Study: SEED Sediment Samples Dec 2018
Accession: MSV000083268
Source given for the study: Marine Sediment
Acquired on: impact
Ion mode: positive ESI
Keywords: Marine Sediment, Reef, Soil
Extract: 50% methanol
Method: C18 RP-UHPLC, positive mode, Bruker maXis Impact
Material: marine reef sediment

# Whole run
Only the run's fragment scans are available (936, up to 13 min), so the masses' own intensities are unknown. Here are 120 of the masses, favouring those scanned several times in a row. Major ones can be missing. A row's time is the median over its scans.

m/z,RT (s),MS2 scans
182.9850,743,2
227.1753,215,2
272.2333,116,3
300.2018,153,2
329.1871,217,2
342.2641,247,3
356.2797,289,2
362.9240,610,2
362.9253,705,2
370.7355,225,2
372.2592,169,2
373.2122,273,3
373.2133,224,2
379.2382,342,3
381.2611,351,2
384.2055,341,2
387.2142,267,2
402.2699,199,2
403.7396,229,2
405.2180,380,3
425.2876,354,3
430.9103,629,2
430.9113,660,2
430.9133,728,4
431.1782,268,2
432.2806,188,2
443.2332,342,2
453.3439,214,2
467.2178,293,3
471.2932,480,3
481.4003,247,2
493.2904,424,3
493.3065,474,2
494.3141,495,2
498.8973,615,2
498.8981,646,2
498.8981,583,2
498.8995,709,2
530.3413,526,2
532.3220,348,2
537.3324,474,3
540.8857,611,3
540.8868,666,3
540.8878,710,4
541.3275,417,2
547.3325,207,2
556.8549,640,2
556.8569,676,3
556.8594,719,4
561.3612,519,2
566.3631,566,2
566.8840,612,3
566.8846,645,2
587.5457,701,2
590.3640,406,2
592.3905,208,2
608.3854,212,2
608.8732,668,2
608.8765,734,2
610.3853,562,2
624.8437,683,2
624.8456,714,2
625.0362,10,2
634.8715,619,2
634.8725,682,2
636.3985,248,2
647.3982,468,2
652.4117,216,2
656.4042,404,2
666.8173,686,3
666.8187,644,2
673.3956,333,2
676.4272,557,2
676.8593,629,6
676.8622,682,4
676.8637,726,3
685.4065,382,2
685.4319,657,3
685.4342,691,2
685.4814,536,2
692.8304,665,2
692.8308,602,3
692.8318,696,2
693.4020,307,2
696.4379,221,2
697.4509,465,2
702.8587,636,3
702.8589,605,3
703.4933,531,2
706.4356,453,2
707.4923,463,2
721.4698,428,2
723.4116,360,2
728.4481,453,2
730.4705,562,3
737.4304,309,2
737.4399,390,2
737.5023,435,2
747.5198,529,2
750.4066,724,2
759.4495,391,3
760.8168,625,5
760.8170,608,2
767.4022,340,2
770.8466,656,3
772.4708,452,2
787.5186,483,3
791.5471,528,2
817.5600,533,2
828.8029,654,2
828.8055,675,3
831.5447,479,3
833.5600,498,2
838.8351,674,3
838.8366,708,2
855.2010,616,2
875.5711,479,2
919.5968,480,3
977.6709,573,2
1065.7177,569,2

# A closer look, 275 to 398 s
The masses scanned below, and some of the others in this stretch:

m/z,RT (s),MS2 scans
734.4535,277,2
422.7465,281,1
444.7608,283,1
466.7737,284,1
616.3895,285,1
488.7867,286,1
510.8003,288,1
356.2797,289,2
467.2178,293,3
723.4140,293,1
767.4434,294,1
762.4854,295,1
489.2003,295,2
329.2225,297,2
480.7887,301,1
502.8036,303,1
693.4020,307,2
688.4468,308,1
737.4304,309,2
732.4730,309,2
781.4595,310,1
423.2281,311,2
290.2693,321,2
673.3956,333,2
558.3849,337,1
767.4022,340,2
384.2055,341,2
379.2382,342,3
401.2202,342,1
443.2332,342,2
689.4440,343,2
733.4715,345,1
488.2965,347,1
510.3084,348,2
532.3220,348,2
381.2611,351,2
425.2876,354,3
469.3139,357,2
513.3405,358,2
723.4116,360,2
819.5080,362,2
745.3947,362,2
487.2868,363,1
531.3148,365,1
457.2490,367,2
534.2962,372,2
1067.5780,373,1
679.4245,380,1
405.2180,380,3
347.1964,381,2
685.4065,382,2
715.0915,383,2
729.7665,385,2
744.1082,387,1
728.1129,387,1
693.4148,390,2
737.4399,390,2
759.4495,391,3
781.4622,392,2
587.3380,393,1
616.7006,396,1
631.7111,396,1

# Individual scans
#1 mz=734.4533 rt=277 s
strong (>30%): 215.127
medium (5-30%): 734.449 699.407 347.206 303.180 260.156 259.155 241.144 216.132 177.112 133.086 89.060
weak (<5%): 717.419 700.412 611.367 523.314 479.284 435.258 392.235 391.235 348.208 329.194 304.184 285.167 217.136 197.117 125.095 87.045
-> C33H68NO16+; most likely C33H64O16 as [M+NH4]+. No structure assigned. Confidence 0.85.
Peaks:
  89.060: C4H9O2+
  133.086: C6H13O3+
  177.112: C8H17O4+
  215.127: C11H19O4+
  241.144: C13H21O4+
  259.155: C13H23O5+
  303.180: C15H27O6+
  347.206: C17H31O7+
  734.449: C33H68NO16+ precursor

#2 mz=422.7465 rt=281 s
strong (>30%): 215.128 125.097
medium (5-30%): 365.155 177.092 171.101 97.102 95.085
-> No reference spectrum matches. No formula scored well. Fragments with one fitting formula: 125.097 C8H13O+, 97.102 C7H13+.

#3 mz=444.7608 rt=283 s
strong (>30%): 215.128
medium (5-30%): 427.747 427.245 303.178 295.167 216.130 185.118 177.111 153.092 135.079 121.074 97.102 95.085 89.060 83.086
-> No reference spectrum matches. No formula scored well. Fragments with one fitting formula: 95.085 C7H11+, 89.060 C4H9O2+, 83.086 C6H11+.

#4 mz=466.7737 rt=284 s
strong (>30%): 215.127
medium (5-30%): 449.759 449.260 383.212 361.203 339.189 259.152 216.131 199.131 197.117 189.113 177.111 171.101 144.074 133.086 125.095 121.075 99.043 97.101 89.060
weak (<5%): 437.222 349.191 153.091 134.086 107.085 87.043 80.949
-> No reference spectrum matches. No formula scored well. Fragments with one fitting formula: 133.086 C6H13O3+, 97.101 C7H13+, 89.060 C4H9O2+.

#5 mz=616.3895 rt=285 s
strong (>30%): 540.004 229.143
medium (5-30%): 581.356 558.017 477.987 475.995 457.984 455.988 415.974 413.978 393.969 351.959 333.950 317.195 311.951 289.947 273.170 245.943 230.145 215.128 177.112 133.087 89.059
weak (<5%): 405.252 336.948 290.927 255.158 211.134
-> Tentative composition C28H58NO13+. The call may need more than this one scan. Confidence 0.52.
Peaks:
  89.059: C4H9O2+
  133.087: C6H13O3+
  177.112: C8H17O4+
  215.128: C11H19O4+
  229.143: C12H21O4+
  273.170: C14H25O5+

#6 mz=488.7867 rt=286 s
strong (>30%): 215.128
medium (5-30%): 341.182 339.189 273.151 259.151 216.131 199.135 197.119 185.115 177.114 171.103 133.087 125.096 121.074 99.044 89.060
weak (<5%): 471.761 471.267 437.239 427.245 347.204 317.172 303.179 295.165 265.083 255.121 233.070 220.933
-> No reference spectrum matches. No formula scored well. Fragments with one fitting formula: 125.096 C8H13O+, 99.044 C5H7O2+, 89.060 C4H9O2+.

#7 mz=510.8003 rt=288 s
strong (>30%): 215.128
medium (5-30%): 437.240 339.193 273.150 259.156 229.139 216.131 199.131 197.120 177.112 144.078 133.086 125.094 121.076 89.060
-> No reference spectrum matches. No formula scored well. Fragments with one fitting formula: 133.086 C6H13O3+, 121.076 C7H9N2+, 89.060 C4H9O2+.

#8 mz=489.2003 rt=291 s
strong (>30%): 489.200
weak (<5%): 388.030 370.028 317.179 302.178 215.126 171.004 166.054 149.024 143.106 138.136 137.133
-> Tentative composition C26H30N2NaO6+. A better scan would help confirm this. Confidence 0.79.
Peaks:
  137.133: C10H17+
  143.106: C8H15O2+
  149.024: C8H5O3+
  166.054: C11H6N2+•
  171.004: C5H3N2O5+
  215.126: C9H20NaO4+
  302.178: C21H22N2+•
  489.200: C26H30N2NaO6+ precursor

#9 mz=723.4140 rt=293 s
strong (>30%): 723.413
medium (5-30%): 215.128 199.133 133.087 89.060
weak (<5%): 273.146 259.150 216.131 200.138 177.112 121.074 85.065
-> Tentative composition C35H63O15+. A better scan would help confirm this. Confidence 0.68.
Peaks:
  85.065: C5H9O+
  89.060: C4H9O2+
  177.112: C8H17O4+
  199.133: C11H19O3+
  215.128: C11H19O4+
  723.413: C35H63O15+ precursor

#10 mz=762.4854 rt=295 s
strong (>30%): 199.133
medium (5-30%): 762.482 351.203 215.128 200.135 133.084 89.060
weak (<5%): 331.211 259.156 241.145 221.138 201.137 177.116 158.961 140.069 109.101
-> Tentative composition C35H72NO16+. Confidence 0.57.
Peaks:
  89.060: C4H9O2+
  199.133: C11H19O3+
  215.128: C11H19O4+
  331.211: C17H31O6+
  351.203: C16H31O8+
  762.482: C35H72NO16+ precursor

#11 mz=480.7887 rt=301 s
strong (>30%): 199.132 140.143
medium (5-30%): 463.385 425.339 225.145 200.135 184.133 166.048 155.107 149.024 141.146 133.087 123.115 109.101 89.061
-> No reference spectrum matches. No formula scored well. Fragments with one fitting formula: 140.143 C9H18N+, 133.087 C6H13O3+, 109.101 C8H13+.

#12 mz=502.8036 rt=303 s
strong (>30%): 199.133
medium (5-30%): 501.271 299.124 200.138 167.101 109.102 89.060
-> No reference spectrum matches. No formula scored well. Fragments with one fitting formula: 109.102 C8H13+, 89.060 C4H9O2+.

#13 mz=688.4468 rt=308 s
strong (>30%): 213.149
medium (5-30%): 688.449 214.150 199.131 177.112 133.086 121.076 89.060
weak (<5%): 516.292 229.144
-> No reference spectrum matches. No formula scored well. Fragments with one fitting formula: 133.086 C6H13O3+, 121.076 C7H9N2+. Possible markers: 133.086 (polyethylene glycol unit).

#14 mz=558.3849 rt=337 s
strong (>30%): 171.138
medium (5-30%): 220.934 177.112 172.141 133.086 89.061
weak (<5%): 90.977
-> [M+NH4]+ of C26H52O11, probably CCCCCCCC(=O)OCCOCCOCCOCCOCCOCCOCCOCCOCCO. Confidence 0.73. Class: Fatty Acyls.
Structure candidates for C26H52O11 [M+NH4]+, most likely first:
  CCCCCCCC(=O)OCCOCCOCCOCCOCCOCCOCCOCCOCCO (0.73)
  CCCCC(CC)C(=O)OCCOCCOCCOCCOCCOCCOCCOCCOCCO (0.05)
  other (0.22)
Peaks:
  133.086: C6H13O3+ from *CCOCCOCCO
  171.138: C10H19O2+ from *CCOC(=O)CCCCCCC
  177.112: C8H17O4+ from *CCOCCOCCOCCO

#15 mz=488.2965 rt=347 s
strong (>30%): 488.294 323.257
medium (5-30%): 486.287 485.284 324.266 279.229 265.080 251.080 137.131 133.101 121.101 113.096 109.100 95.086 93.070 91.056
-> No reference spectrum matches. No formula scored well. Fragments with one fitting formula: 121.101 C9H13+, 113.096 C7H13O+, 93.070 C7H9+.

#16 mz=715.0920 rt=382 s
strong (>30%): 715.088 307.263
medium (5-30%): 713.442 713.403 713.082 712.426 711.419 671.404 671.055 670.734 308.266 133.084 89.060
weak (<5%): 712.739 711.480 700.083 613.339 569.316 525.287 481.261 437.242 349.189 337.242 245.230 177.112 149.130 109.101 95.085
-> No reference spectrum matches. No formula scored well. Fragments with one fitting formula: 95.085 C7H11+, 89.060 C4H9O2+. Possible markers: 89.060 (polyethylene glycol unit).

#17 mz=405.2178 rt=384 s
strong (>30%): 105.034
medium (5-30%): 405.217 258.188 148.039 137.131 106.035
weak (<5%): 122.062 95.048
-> C25H29N2O3+; most likely C25H28N2O3 as [M+H]+. No structure assigned. A better scan would help confirm this. Confidence 0.82.
Peaks:
  105.034: C7H5O+
  148.039: C8H6NO2+
  405.217: C25H29N2O3+ precursor

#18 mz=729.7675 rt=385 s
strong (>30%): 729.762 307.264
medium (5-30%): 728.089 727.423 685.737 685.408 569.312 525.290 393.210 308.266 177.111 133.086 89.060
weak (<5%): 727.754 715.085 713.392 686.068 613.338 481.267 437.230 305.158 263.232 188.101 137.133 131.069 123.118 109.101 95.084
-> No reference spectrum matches. No formula scored well. Fragments with one fitting formula: 137.133 C10H17+, 133.086 C6H13O3+, 89.060 C4H9O2+. Possible markers: 133.086 (polyethylene glycol unit), 89.060 (polyethylene glycol unit).

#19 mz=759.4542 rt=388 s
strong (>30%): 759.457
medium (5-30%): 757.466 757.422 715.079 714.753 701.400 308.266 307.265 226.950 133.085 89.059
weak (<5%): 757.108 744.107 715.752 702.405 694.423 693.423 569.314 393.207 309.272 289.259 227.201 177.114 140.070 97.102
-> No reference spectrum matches. No formula scored well. Fragments with one fitting formula: 97.102 C7H13+, 89.059 C4H9O2+. Possible markers: 89.059 (polyethylene glycol unit).

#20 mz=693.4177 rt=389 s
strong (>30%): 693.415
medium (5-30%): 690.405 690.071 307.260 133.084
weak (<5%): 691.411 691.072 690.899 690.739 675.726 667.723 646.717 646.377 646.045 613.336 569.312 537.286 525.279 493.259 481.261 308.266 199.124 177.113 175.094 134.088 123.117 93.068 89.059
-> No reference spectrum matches. No formula scored well. Fragments with one fitting formula: 123.117 C9H15+, 89.059 C4H9O2+.

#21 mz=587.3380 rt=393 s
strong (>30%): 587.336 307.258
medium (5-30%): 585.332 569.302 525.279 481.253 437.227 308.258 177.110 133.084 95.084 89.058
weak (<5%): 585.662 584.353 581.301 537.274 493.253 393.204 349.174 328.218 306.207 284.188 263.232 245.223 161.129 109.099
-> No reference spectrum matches. No formula scored well. Precursor loses C12H20O10 to 263.232. Fragments with one fitting formula: 161.129 C7H17N2O2+.

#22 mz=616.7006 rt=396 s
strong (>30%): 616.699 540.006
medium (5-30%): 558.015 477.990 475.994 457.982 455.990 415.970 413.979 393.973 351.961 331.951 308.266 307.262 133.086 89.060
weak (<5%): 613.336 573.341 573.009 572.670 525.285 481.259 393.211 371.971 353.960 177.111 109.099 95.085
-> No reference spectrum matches. No formula scored well. Fragments with one fitting formula: 133.086 C6H13O3+, 95.085 C7H11+. Possible markers: 133.086 (polyethylene glycol unit).

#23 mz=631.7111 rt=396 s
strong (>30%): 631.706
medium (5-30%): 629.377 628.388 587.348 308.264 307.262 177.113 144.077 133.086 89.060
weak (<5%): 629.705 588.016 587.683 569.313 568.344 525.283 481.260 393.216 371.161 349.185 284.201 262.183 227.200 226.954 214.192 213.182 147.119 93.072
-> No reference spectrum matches. No formula scored well. Fragments with one fitting formula: 144.077 C5H10N3O2+, 133.086 C6H13O3+, 89.060 C4H9O2+. Possible markers: 133.086 (polyethylene glycol unit), 89.060 (polyethylene glycol unit).

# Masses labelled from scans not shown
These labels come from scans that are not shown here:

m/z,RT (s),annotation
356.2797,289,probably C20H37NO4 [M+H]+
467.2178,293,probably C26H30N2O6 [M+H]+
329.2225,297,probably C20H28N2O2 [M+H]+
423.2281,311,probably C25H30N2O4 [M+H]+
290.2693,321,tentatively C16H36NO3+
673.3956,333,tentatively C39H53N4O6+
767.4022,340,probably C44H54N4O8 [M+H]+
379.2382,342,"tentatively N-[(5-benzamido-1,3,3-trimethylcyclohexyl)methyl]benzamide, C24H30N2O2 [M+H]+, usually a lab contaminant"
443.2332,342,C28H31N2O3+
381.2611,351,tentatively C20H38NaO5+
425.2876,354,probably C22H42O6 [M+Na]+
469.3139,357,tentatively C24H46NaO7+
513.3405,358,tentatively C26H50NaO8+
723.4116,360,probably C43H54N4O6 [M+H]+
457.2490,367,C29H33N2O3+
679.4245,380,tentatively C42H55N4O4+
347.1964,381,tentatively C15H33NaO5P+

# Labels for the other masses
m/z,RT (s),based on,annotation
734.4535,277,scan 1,probably C33H64O16 [M+NH4]+
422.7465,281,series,"probably a PEG-type polymer or detergent, one of a series with steps of C2H4O"
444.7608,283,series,"probably a PEG-type polymer or detergent, one of a series with steps of C2H4O"
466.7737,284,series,"probably a PEG-type polymer or detergent, one of a series with steps of C2H4O"
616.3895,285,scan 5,tentatively C28H58NO13+
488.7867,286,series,"probably a PEG-type polymer or detergent, one of a series with steps of C2H4O"
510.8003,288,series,"probably a PEG-type polymer or detergent, one of a series with steps of C2H4O"
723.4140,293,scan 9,tentatively C35H63O15+
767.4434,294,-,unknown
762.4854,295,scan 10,tentatively C35H72NO16+
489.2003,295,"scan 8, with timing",probably [M+Na]+ of the molecule that gives 467.2178 (C26H30N2O6)
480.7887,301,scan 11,unknown
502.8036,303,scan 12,unknown
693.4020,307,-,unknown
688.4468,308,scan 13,unknown
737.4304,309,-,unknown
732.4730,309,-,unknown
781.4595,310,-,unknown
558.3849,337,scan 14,"likely CCCCCCCC(=O)OCCOCCOCCOCCOCCOCCOCCOCCOCCO, C26H52O11 [M+NH4]+, usually a lab contaminant"
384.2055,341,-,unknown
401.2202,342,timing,"probably [M+Na]+ of the molecule that gives 379.2382 (C24H30N2O2), usually a lab contaminant"
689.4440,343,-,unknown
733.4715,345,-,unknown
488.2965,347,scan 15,unknown
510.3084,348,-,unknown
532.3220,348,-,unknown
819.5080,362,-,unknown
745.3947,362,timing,probably [M+Na]+ of the molecule that gives 723.4116 (C43H54N4O6)
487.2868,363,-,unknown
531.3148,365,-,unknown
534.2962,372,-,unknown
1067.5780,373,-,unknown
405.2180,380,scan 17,probably C25H28N2O3 [M+H]+
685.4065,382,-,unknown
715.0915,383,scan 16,unknown
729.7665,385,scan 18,unknown
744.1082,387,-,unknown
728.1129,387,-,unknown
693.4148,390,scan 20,unknown
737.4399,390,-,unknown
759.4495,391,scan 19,unknown
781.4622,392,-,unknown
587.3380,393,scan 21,unknown
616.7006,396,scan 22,unknown
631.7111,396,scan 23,unknown

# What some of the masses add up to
- At 293 s, 2 masses probably come from one molecule, C26H30N2O6: 467.2178 [M+H]+ and 489.2003 [M+Na]+.
- At 342 s, 2 masses probably come from one molecule, tentatively N-[(5-benzamido-1,3,3-trimethylcyclohexyl)methyl]benzamide (C24H30N2O2), usually a lab contaminant: 379.2382 [M+H]+ and 401.2202 [M+Na]+.
- At 360 s, 2 masses probably come from one molecule, C43H54N4O6: 723.4116 [M+H]+ and 745.3947 [M+Na]+.